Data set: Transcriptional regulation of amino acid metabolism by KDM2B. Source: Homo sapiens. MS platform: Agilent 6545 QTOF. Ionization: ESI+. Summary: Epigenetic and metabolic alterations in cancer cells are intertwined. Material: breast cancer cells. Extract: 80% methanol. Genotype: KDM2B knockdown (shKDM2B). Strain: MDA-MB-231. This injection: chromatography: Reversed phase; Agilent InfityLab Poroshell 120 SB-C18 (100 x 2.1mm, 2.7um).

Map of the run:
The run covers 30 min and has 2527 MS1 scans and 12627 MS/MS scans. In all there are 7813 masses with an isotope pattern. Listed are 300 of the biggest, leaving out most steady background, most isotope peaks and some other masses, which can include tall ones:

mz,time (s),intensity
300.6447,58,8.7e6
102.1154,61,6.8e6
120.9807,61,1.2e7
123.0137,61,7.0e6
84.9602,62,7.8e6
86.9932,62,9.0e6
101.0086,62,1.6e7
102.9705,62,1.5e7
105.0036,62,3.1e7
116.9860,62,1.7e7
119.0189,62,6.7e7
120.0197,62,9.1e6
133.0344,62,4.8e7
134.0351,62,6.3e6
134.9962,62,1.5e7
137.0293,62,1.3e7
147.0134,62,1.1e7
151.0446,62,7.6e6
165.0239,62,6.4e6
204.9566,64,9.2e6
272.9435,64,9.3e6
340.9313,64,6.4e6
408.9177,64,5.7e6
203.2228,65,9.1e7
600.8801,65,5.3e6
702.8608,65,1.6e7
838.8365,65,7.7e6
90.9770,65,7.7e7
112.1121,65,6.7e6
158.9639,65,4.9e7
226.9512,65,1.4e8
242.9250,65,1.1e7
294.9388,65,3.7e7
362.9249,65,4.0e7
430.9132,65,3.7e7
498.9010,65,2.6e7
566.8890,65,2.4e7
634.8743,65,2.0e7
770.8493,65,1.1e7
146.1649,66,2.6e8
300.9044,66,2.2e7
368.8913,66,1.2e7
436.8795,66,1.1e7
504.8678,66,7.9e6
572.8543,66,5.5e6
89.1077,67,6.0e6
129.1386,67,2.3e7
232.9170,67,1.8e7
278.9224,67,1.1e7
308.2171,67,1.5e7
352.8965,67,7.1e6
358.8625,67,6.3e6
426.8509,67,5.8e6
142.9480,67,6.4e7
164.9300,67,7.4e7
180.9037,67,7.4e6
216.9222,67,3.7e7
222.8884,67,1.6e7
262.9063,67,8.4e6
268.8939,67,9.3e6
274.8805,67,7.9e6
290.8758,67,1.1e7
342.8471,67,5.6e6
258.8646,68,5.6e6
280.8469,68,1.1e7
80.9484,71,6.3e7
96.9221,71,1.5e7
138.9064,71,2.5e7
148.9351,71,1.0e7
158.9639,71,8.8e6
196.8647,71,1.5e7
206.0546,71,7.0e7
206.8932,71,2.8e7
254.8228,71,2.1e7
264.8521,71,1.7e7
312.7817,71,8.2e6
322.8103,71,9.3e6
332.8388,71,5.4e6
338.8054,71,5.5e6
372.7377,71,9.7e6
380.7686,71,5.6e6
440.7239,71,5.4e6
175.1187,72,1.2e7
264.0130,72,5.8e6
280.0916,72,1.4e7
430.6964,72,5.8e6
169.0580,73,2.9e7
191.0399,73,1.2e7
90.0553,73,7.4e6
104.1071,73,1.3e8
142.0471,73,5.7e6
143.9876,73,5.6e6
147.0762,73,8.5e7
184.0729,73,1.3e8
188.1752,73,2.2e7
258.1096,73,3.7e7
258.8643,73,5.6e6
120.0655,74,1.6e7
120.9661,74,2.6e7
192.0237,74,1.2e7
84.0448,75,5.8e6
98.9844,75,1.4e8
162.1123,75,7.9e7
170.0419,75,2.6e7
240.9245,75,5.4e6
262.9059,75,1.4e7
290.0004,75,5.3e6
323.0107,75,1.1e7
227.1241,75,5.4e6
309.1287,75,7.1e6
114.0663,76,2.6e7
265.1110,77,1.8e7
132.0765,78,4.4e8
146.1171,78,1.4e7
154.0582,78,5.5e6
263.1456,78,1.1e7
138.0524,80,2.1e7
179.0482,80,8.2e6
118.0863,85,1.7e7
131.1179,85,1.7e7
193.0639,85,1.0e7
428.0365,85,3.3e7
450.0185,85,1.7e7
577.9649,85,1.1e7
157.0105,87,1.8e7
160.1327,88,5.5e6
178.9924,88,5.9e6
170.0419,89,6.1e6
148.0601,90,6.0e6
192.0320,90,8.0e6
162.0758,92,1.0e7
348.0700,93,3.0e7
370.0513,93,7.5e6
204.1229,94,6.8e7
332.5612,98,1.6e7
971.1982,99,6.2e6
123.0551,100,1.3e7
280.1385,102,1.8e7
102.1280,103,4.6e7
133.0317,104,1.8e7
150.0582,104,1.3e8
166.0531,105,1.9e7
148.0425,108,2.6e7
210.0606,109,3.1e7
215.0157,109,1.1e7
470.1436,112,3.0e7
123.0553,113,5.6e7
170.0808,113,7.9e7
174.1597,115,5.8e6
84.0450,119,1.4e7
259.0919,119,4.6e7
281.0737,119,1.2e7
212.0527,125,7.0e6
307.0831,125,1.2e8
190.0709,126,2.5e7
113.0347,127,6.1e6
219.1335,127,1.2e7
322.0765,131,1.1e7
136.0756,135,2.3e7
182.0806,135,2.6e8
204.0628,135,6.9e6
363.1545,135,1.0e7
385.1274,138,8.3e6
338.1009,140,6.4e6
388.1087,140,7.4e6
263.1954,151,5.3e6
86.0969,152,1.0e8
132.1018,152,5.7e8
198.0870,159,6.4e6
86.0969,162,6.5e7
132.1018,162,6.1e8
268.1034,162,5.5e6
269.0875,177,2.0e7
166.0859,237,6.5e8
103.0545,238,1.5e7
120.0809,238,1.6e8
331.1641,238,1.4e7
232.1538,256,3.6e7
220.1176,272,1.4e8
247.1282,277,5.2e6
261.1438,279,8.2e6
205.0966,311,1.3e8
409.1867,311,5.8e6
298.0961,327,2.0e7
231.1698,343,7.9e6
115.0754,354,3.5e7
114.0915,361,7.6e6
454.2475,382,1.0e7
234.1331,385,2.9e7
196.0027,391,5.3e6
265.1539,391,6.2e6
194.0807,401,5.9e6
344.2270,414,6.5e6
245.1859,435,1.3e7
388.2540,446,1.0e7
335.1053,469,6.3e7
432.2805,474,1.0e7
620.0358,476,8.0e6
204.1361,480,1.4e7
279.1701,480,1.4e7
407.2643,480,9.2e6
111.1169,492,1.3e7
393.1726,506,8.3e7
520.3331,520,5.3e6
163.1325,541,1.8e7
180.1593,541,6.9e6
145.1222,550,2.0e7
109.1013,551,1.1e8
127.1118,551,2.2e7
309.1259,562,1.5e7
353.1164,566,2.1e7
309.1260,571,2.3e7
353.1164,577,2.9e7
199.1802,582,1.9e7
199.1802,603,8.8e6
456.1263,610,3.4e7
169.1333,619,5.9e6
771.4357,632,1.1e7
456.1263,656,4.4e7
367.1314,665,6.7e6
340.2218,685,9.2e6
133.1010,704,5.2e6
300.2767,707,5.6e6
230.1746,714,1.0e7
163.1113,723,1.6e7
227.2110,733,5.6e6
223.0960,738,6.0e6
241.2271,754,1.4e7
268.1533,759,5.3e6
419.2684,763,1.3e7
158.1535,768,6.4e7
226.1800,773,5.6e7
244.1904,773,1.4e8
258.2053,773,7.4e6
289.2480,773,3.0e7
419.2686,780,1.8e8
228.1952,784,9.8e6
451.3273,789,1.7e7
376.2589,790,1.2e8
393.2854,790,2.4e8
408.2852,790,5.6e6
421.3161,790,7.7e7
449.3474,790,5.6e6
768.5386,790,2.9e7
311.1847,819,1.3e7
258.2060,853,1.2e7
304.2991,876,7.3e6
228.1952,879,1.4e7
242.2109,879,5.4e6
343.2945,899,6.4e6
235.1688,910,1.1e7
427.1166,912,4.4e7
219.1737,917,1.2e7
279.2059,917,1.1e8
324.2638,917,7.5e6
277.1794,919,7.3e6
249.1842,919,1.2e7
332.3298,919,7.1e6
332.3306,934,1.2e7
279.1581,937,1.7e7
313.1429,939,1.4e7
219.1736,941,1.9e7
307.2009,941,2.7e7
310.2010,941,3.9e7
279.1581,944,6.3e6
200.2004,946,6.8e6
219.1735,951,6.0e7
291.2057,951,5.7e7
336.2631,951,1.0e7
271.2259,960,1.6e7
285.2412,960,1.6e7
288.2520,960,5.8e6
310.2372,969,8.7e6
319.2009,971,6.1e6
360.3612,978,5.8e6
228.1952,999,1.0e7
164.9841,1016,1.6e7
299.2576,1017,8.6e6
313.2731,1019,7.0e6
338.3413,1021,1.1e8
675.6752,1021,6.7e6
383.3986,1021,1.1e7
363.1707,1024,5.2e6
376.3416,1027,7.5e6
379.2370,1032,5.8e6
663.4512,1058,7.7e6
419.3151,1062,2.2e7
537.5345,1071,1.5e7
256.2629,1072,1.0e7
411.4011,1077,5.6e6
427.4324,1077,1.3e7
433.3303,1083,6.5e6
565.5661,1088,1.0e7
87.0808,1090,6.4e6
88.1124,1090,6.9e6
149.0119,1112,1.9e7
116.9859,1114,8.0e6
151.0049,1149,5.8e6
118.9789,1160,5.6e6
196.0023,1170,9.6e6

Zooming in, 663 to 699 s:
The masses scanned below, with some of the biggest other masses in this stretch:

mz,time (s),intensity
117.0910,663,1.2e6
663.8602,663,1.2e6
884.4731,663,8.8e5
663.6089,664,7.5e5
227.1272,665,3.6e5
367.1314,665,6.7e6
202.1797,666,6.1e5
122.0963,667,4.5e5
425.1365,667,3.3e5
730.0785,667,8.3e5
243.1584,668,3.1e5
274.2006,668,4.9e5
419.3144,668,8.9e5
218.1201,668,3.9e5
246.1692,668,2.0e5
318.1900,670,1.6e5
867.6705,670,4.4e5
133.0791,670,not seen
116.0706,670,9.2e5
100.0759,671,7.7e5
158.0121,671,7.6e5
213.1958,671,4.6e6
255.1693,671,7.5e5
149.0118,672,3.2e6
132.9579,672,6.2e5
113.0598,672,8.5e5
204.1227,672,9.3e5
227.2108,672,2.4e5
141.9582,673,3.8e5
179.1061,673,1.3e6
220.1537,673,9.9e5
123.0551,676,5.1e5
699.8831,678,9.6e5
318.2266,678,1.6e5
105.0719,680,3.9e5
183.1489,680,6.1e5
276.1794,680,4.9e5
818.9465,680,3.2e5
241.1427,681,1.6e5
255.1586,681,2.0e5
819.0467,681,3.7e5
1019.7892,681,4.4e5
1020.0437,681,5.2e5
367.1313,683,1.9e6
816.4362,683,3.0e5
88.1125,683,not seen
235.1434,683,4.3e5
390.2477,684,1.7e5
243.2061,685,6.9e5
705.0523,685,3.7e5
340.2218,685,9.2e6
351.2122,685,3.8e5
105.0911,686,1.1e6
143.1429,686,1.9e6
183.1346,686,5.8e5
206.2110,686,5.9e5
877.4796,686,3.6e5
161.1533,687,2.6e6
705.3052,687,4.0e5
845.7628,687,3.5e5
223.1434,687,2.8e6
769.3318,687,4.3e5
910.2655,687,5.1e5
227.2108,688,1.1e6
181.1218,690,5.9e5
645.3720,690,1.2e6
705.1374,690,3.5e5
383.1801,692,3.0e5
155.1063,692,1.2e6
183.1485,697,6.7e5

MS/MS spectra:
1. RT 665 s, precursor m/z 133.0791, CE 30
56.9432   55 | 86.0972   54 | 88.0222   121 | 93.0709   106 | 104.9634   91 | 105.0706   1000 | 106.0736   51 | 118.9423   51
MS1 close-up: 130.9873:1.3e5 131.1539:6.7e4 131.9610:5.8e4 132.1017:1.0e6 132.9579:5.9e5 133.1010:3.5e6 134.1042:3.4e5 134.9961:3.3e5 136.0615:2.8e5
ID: Best ion formula, uncertain: C5H13N2S+. Some main peaks are unassigned, so the spectrum may be mixed.

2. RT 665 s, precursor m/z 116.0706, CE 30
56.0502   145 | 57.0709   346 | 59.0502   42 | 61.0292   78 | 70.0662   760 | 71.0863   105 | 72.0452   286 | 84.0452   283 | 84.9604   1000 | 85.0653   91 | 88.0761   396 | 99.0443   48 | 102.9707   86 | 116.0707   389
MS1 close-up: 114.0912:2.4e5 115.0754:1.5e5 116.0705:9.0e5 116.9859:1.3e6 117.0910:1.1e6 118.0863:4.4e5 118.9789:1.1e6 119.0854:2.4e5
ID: C5H10NO2+; most likely C5H9NO2 as [M+H]+. No structure assigned.
Peak assignments:
  m/z 56.0502 C3H6N+ (C2H4O2 lost)
  m/z 57.0709 C4H9+ (CHNO2 lost)
  m/z 59.0502 C3H7O+ (C2H3NO lost)
  m/z 61.0292 C2H5O2+ (C3H5N lost)
  m/z 70.0662 C4H8N+ (CH2O2 lost)
  m/z 72.0452 C3H6NO+ (C2H4O lost)
  m/z 84.0452 C4H6NO+ (CH4O lost)
  m/z 88.0761 C4H10NO+ (CO lost)
  m/z 99.0443 C5H7O2+ (NH3 lost)
  m/z 116.0707 precursor

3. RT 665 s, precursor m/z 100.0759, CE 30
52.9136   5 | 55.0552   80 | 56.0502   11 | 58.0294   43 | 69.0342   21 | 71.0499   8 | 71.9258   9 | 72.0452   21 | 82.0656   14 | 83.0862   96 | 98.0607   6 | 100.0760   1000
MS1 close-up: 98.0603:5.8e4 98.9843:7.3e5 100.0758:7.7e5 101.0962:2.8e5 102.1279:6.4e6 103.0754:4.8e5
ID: Best ion formula, uncertain: C5H10NO+.
Peak assignments:
  m/z 55.0552 C4H7+ (CH3NO lost)
  m/z 56.0502 C3H6N+ (C2H4O lost)
  m/z 58.0294 C2H4NO+ (C3H6 lost)
  m/z 69.0342 C4H5O+ (CH5N lost)
  m/z 71.0499 C4H7O+ (CH3N lost)
  m/z 72.0452 C3H6NO+ (C2H4 lost)
  m/z 82.0656 C5H8N+ (H2O lost)
  m/z 100.0760 precursor

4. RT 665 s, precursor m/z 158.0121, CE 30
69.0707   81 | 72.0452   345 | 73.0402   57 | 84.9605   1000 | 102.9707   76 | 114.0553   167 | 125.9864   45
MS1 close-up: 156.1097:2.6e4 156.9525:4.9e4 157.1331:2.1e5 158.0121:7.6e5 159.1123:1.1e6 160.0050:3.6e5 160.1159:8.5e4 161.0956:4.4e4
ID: Unassigned.

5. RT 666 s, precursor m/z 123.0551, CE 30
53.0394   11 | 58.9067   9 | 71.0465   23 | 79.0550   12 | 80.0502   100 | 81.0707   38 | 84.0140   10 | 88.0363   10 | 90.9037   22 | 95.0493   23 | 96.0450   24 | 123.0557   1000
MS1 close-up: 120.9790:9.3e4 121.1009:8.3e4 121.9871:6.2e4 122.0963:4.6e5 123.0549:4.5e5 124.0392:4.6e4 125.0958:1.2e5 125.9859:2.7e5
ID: [M+H]+ of C6H6N2O; probably Nicotinamide, NC(=O)c1cccnc1 or a near isomer. Class: Pyridines and derivatives.
Chance of each structure for C6H6N2O [M+H]+:
  Nicotinamide, NC(=O)c1cccnc1: 43%
  Isonicotinamide, NC(=O)c1ccncc1: 5%
  something else: 52%
Peak assignments:
  m/z 53.0394 C4H5+ (C2H2N2O lost)
  m/z 80.0502 C5H6N+ (HNCO lost)
  m/z 96.0450 C5H6NO+ (HCN lost)
  m/z 123.0557 precursor

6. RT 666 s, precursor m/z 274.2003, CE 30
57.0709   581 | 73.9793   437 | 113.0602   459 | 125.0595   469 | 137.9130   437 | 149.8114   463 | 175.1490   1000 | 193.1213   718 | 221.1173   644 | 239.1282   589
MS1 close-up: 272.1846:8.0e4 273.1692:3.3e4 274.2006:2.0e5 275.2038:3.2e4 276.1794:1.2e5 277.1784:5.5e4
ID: The ion is C14H28NO4+. This scan alone may not settle the call.

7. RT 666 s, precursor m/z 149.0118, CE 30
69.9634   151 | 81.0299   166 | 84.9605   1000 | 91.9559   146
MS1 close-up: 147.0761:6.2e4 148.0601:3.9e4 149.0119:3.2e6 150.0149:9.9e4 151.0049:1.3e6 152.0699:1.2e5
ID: Likely inorganic or metal-containing ion.

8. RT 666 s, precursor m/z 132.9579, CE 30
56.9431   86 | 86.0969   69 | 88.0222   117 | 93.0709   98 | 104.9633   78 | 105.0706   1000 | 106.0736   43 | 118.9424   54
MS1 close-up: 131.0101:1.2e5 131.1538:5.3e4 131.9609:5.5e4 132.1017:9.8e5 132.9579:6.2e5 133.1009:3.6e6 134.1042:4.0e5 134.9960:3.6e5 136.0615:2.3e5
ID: No annotation. The spectrum may be mixed.

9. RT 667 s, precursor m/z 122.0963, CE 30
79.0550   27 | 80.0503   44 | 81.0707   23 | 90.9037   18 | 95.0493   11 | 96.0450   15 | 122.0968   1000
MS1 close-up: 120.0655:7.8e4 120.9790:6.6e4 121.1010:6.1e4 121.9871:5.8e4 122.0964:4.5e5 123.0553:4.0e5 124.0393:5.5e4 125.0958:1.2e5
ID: The ion is C8H12N+.
Peak assignments:
  m/z 79.0550 C6H7+ (C2H5N lost)
  m/z 80.0503 C5H6N+ (C3H6 lost)
  m/z 81.0707 C6H9+ (C2H3N lost)
  m/z 122.0968 precursor

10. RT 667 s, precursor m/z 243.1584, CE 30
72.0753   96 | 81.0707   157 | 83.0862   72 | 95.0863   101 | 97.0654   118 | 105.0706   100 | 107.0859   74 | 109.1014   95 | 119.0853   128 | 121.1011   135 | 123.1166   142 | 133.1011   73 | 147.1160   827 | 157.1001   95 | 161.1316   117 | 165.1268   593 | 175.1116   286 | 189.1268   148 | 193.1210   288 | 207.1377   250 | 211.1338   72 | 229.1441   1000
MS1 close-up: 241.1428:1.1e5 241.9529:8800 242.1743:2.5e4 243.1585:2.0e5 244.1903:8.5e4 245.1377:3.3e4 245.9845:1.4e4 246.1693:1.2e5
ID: Tentatively the lipid FA 12:2;O2 methyl ester (C13H22O4, [M+H]+).
Peak assignments:
  m/z 81.0707 C6H9+
  m/z 83.0862 C6H11+
  m/z 95.0863 C7H11+
  m/z 97.0654 C6H9O+
  m/z 105.0706 C8H9+
  m/z 107.0859 C8H11+
  m/z 109.1014 C8H13+
  m/z 119.0853 C9H11+
  m/z 121.1011 C9H13+
  m/z 123.1166 C9H15+
  m/z 133.1011 C10H13+
  m/z 175.1116 C12H15O+
  m/z 207.1377 C13H19O2+ (2 H2O lost)
  m/z 211.1338 C12H19O3+ (CH4O lost)
  m/z 229.1441 C12H21O4+ (CH2 lost)

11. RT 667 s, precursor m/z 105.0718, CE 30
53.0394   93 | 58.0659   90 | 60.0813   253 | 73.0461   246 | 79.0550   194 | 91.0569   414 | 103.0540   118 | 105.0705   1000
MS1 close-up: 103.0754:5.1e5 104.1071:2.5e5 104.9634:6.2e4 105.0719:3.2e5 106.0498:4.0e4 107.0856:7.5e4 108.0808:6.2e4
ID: Neutral losses: CH4O to 73.0461. Fragments with one fitting formula: 79.0550 C6H7+, 53.0394 C4H5+.

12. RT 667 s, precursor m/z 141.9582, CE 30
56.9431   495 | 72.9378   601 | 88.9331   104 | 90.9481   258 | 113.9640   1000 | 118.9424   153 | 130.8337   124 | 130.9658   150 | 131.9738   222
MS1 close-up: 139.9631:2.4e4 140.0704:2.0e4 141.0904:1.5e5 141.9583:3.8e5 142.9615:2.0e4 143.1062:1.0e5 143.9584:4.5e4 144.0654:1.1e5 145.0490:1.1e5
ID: Likely inorganic or metal-containing ion.

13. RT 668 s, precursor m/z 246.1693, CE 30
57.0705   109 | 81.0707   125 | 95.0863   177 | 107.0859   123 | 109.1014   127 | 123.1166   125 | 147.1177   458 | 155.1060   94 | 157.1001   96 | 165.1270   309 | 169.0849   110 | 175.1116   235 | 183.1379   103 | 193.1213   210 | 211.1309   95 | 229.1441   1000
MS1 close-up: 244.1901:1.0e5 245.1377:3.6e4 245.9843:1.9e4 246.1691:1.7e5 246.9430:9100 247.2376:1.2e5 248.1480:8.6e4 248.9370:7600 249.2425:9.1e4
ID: C12H24NO4+; most likely C12H20O4 as [M+NH4]+. No structure assigned.
Peak assignments:
  m/z 57.0705 C4H9+
  m/z 81.0707 C6H9+
  m/z 95.0863 C7H11+
  m/z 107.0859 C8H11+
  m/z 109.1014 C8H13+
  m/z 123.1166 C9H15+
  m/z 147.1177 C11H15+
  m/z 165.1270 C11H17O+
  m/z 175.1116 C12H15O+
  m/z 183.1379 C11H19O2+ (CH5NO2 lost)
  m/z 229.1441 C12H21O4+ (NH3 lost)

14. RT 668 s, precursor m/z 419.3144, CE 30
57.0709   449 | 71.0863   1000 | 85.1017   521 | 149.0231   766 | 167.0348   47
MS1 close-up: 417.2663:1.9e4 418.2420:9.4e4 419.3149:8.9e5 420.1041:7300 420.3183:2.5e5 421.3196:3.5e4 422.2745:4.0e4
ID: Fragments with one fitting formula: 85.1017 C6H13+, 71.0863 C5H11+.

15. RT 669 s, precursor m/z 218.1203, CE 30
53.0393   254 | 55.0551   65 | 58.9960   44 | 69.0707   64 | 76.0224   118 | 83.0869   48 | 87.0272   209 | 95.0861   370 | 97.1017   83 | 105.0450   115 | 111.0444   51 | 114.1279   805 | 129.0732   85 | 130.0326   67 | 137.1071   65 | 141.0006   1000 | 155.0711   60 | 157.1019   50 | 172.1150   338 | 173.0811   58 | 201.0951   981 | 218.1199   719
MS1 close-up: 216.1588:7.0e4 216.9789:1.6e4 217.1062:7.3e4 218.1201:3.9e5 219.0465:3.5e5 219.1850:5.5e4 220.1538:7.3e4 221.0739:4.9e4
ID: Neutral losses: NH3 to 201.0951, CH2O2 to 172.1150. Fragments with one fitting formula: 157.1019 C12H13+, 114.1279 C7H16N+, 97.1017 C7H13+, 95.0861 C7H11+, 69.0707 C5H9+, 53.0393 C4H5+.

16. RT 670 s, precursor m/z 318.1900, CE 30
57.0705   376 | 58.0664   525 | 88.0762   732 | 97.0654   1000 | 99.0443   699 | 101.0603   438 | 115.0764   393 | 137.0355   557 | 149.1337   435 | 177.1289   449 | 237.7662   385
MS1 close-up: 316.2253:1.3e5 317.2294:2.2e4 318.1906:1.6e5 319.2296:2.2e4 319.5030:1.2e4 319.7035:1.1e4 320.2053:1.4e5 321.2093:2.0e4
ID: Best ion formula, uncertain: C15H28NO6+. This scan alone may not settle the call.
Peak assignments:
  m/z 57.0705 C4H9+
  m/z 88.0762 C4H10NO+
  m/z 97.0654 C6H9O+
  m/z 99.0443 C5H7O2+
  m/z 101.0603 C5H9O2+
  m/z 115.0764 C6H11O2+
  m/z 149.1337 C11H17+
  m/z 177.1289 C12H17O+

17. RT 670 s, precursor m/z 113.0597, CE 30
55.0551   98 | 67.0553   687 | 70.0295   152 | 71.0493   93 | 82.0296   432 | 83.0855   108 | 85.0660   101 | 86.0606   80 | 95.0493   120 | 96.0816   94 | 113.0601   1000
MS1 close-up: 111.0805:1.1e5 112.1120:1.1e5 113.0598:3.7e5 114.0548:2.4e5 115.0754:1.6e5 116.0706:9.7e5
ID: C6H9O2+; most likely C6H8O2 as [M+H]+. No structure assigned.
Chance of each structure for C6H8O2 [M+H]+:
  1,2-Cyclohexanedione, O=C1CCCCC1=O: 20%
  3-Methyl-1,2-cyclopentanedione, CC1CCC(=O)C1=O: 6%
  2-Cyclopentenecarboxylic acid, O=C(O)C1C=CCC1: 4%
  something else: 70%
Peak assignments:
  m/z 55.0551 C4H7+ (C2H2O2 lost)
  m/z 67.0553 C5H7+ (CH2O2 lost)
  m/z 71.0493 C4H7O+ (C2H2O lost)
  m/z 85.0660 C5H9O+ (CO lost)
  m/z 95.0493 C6H7O+ (H2O lost)
  m/z 113.0601 precursor

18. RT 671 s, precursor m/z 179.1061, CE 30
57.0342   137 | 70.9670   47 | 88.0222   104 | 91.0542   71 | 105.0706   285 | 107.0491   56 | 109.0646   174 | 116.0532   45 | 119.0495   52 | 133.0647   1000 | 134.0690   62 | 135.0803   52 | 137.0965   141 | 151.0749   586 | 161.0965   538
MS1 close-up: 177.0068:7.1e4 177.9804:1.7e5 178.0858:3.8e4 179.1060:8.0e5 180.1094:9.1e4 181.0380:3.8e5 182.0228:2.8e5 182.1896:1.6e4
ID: C11H15O2+; most likely C11H14O2 as [M+H]+. No structure assigned.
Peak assignments:
  m/z 57.0342 C3H5O+
  m/z 91.0542 C7H7+ (C4H8O2 lost)
  m/z 105.0706 C8H9+ (C3H6O2 lost)
  m/z 107.0491 C7H7O+ (C4H8O lost)
  m/z 109.0646 C7H9O+ (C4H6O lost)
  m/z 119.0495 C8H7O+ (C3H8O lost)
  m/z 133.0647 C9H9O+ (C2H6O lost)
  m/z 135.0803 C9H11O+ (C2H4O lost)
  m/z 137.0965 C9H13O+ (C2H2O lost)
  m/z 151.0749 C9H11O2+ (C2H4 lost)
  m/z 161.0965 C11H13O+ (H2O lost)

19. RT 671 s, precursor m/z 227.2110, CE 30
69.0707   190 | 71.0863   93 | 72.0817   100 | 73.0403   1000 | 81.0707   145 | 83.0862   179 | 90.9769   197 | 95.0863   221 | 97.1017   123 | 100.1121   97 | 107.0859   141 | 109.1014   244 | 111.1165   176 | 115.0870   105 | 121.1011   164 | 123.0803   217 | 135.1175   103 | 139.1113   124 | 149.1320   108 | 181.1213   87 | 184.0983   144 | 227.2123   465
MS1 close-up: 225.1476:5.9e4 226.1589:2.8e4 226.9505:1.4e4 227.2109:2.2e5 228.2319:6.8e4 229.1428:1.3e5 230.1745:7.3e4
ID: Best ion formula, uncertain: C13H27N2O+.
Peak assignments:
  m/z 69.0707 C5H9+
  m/z 71.0863 C5H11+
  m/z 72.0817 C4H10N+
  m/z 73.0403 C2H5N2O+
  m/z 81.0707 C6H9+
  m/z 83.0862 C6H11+
  m/z 95.0863 C7H11+
  m/z 97.1017 C7H13+
  m/z 100.1121 C6H14N+
  m/z 107.0859 C8H11+
  m/z 109.1014 C8H13+
  m/z 111.1165 C8H15+
  m/z 115.0870 C5H11N2O+
  m/z 121.1011 C9H13+
  m/z 123.0803 C8H11O+
  m/z 135.1175 C10H15+
  m/z 139.1113 C9H15O+ (C4H12N2 lost)
  m/z 227.2123 precursor

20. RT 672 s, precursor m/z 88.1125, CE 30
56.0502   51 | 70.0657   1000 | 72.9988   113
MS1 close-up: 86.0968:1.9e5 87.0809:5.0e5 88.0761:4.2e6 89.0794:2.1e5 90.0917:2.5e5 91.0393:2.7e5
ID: Not annotated.

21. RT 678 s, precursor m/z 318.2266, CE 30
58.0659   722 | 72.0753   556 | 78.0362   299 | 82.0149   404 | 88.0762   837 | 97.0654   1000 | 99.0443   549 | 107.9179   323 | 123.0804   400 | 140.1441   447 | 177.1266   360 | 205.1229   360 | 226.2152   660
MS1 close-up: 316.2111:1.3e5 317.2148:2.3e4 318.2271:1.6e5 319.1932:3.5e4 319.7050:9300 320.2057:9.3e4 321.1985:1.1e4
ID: Best ion formula, uncertain: C16H32NO5+. The call may need more than this one scan.
Peak assignments:
  m/z 97.0654 C6H9O+
  m/z 99.0443 C5H7O2+
  m/z 123.0804 C8H11O+
  m/z 205.1229 C13H17O2+

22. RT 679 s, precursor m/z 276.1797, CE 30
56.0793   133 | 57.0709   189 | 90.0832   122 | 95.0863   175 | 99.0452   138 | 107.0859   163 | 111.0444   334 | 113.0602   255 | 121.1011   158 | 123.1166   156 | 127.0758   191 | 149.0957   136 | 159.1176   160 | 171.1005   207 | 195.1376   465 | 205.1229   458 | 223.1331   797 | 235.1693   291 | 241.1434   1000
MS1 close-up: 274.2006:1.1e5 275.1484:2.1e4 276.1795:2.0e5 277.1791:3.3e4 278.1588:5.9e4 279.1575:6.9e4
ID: C13H26NO5+; most likely C13H22O5 as [M+NH4]+. No structure assigned.
Chance of each structure for C13H22O5 [M+NH4]+:
  6-oxotridecanedioic acid, O=C(O)CCCCCCC(=O)CCCCC(=O)O: 24%
  2-oxotridecanedioic acid, O=C(O)CCCCCCCCCCC(=O)C(=O)O: 8%
  7-oxotridecanedioic acid, O=C(O)CCCCCC(=O)CCCCCC(=O)O: 5%
  O=C(O)CCCCCCCC(=O)CCCC(=O)O (in silico): 3%
  something else: 60%
Peak assignments:
  m/z 57.0709 C4H9+
  m/z 95.0863 C7H11+
  m/z 99.0452 C5H7O2+
  m/z 107.0859 C8H11+
  m/z 111.0444 C6H7O2+
  m/z 113.0602 C6H9O2+
  m/z 121.1011 C9H13+
  m/z 123.1166 C9H15+
  m/z 127.0758 C7H11O2+
  m/z 149.0957 C10H13O+
  m/z 159.1176 C12H15+
  m/z 205.1229 C13H17O2+
  m/z 223.1331 C13H19O3+ (2 H2O + NH3 lost)
  m/z 241.1434 C13H21O4+ (H2O + NH3 lost)

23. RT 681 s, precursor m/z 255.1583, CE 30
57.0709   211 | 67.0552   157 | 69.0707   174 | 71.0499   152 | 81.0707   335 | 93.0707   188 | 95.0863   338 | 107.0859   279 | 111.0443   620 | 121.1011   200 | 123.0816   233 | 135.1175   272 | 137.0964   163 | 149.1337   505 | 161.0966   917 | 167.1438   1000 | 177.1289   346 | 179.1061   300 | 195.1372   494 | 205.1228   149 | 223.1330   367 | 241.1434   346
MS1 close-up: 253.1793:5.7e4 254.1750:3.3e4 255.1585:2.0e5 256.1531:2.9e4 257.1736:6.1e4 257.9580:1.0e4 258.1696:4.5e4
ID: The ion is C14H23O4+.
Peak assignments:
  m/z 57.0709 C4H9+
  m/z 67.0552 C5H7+
  m/z 69.0707 C5H9+
  m/z 71.0499 C4H7O+
  m/z 81.0707 C6H9+
  m/z 93.0707 C7H9+
  m/z 95.0863 C7H11+
  m/z 107.0859 C8H11+
  m/z 111.0443 C6H7O2+
  m/z 121.1011 C9H13+
  m/z 123.0816 C8H11O+
  m/z 135.1175 C10H15+
  m/z 137.0964 C9H13O+
  m/z 149.1337 C11H17+
  m/z 161.0966 C11H13O+
  m/z 167.1438 C11H19O+ (C3H4O3 lost)
  m/z 177.1289 C12H17O+ (C2H6O3 lost)
  m/z 205.1228 C13H17O2+
  m/z 223.1330 C13H19O3+ (CH4O lost)
  m/z 241.1434 C13H21O4+ (CH2 lost)

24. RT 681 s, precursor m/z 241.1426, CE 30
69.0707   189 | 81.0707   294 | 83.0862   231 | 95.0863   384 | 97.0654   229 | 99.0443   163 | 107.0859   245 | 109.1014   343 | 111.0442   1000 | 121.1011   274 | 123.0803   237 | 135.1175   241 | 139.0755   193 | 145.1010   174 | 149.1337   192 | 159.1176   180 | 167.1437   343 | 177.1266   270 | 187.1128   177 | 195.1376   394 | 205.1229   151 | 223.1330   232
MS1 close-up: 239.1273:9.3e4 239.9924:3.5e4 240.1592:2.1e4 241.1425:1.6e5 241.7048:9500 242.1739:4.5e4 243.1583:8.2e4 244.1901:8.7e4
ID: The ion is C13H21O4+.
Peak assignments:
  m/z 69.0707 C5H9+
  m/z 81.0707 C6H9+
  m/z 83.0862 C6H11+
  m/z 95.0863 C7H11+
  m/z 97.0654 C6H9O+
  m/z 99.0443 C5H7O2+
  m/z 107.0859 C8H11+
  m/z 109.1014 C8H13+
  m/z 111.0442 C6H7O2+
  m/z 121.1011 C9H13+
  m/z 123.0803 C8H11O+
  m/z 135.1175 C10H15+
  m/z 139.0755 C8H11O2+
  m/z 145.1010 C11H13+
  m/z 149.1337 C11H17+ (C2H4O4 lost)
  m/z 159.1176 C12H15+
  m/z 167.1437 C11H19O+ (C2H2O3 lost)
  m/z 187.1128 C13H15O+ (3 H2O lost)
  m/z 205.1229 C13H17O2+ (2 H2O lost)
  m/z 223.1330 C13H19O3+ (H2O lost)

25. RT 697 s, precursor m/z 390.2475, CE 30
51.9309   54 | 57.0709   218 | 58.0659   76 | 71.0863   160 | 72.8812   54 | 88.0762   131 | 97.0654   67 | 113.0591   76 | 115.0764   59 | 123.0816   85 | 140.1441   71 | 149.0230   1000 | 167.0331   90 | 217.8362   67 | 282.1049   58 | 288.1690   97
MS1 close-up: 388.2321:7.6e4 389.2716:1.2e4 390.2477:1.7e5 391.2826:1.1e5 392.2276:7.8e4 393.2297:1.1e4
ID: Best ion formula, uncertain: C19H36NO7+. Another ion of the same compound would help confirm this.
Peak assignments:
  m/z 57.0709 C4H9+
  m/z 58.0659 C3H8N+
  m/z 71.0863 C5H11+
  m/z 88.0762 C4H10NO+
  m/z 97.0654 C6H9O+
  m/z 115.0764 C6H11O2+
  m/z 123.0816 C8H11O+
  m/z 140.1441 C9H18N+
  m/z 149.0230 C8H5O3+

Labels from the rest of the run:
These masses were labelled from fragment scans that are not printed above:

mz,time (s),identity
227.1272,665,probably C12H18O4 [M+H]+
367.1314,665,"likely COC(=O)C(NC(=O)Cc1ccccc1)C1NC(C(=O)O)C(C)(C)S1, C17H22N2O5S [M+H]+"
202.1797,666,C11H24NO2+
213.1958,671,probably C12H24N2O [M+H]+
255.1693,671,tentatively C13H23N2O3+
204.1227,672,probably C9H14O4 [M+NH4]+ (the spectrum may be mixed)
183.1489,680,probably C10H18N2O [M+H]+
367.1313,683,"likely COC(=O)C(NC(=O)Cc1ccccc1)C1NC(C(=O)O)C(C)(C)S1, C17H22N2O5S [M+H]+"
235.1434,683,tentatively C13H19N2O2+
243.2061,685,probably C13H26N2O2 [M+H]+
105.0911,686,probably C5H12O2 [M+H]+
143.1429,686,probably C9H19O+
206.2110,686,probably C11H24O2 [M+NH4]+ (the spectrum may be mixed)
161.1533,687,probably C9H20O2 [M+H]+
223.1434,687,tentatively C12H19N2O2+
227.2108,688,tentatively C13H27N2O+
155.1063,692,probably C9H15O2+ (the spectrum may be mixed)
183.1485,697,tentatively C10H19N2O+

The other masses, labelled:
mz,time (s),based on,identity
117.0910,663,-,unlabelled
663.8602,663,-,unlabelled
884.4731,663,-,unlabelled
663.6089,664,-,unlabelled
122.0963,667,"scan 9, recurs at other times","C8H12N+ (perhaps background, or a peak's tail)"
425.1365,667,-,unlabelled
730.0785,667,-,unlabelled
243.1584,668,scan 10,"tentatively FA 12:2;O2 methyl ester, C13H22O4 [M+H]+"
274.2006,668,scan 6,probably C14H28NO4+
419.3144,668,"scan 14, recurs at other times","unlabelled (perhaps background, or a peak's tail)"
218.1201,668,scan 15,unlabelled
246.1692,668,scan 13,probably C12H20O4 [M+NH4]+
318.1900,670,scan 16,tentatively C15H28NO6+
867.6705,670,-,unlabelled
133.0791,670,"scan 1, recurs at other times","tentatively C5H13N2S+ (the spectrum may be mixed) (not in the survey scan, so doubtful) (perhaps background, or a peak's tail)"
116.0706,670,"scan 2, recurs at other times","probably C5H9NO2 [M+H]+ (perhaps background, or a peak's tail)"
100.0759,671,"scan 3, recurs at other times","tentatively C5H10NO+ (perhaps background, or a peak's tail)"
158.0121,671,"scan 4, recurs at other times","unlabelled (perhaps background, or a peak's tail)"
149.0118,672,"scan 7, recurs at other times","probably an inorganic or metal-containing ion (perhaps background, or a peak's tail)"
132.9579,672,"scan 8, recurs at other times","unlabelled (perhaps background, or a peak's tail)"
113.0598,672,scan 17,probably C6H8O2 [M+H]+
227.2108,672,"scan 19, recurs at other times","tentatively C13H27N2O+ (perhaps background, or a peak's tail)"
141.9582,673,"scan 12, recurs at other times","probably an inorganic or metal-containing ion (perhaps background, or a peak's tail)"
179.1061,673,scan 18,probably C11H14O2 [M+H]+
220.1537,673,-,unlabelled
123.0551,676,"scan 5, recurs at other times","likely Nicotinamide or an isomer, C6H6N2O [M+H]+ (perhaps background, or a peak's tail)"
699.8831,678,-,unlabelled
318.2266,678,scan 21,tentatively C16H32NO5+
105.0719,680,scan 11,unlabelled
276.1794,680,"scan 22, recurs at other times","probably C13H22O5 [M+NH4]+ (perhaps background, or a peak's tail)"
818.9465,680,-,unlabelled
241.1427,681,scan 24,C13H21O4+
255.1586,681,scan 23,C14H23O4+
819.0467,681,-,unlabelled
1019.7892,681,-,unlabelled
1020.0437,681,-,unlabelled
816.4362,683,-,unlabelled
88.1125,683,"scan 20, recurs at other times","unlabelled (perhaps background, or a peak's tail)"
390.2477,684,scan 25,tentatively C19H36NO7+
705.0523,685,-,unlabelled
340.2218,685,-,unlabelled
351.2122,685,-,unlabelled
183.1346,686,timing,probably [M+Na]+ of the molecule that gives 161.1533 (C9H20O2)
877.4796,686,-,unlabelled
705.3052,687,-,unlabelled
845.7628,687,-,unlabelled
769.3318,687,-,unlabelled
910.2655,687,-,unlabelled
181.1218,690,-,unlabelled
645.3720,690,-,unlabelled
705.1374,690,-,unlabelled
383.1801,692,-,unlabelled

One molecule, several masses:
- At 687 s, 2 masses probably come from one molecule, C9H20O2: 161.1533 [M+H]+ and 183.1346 [M+Na]+.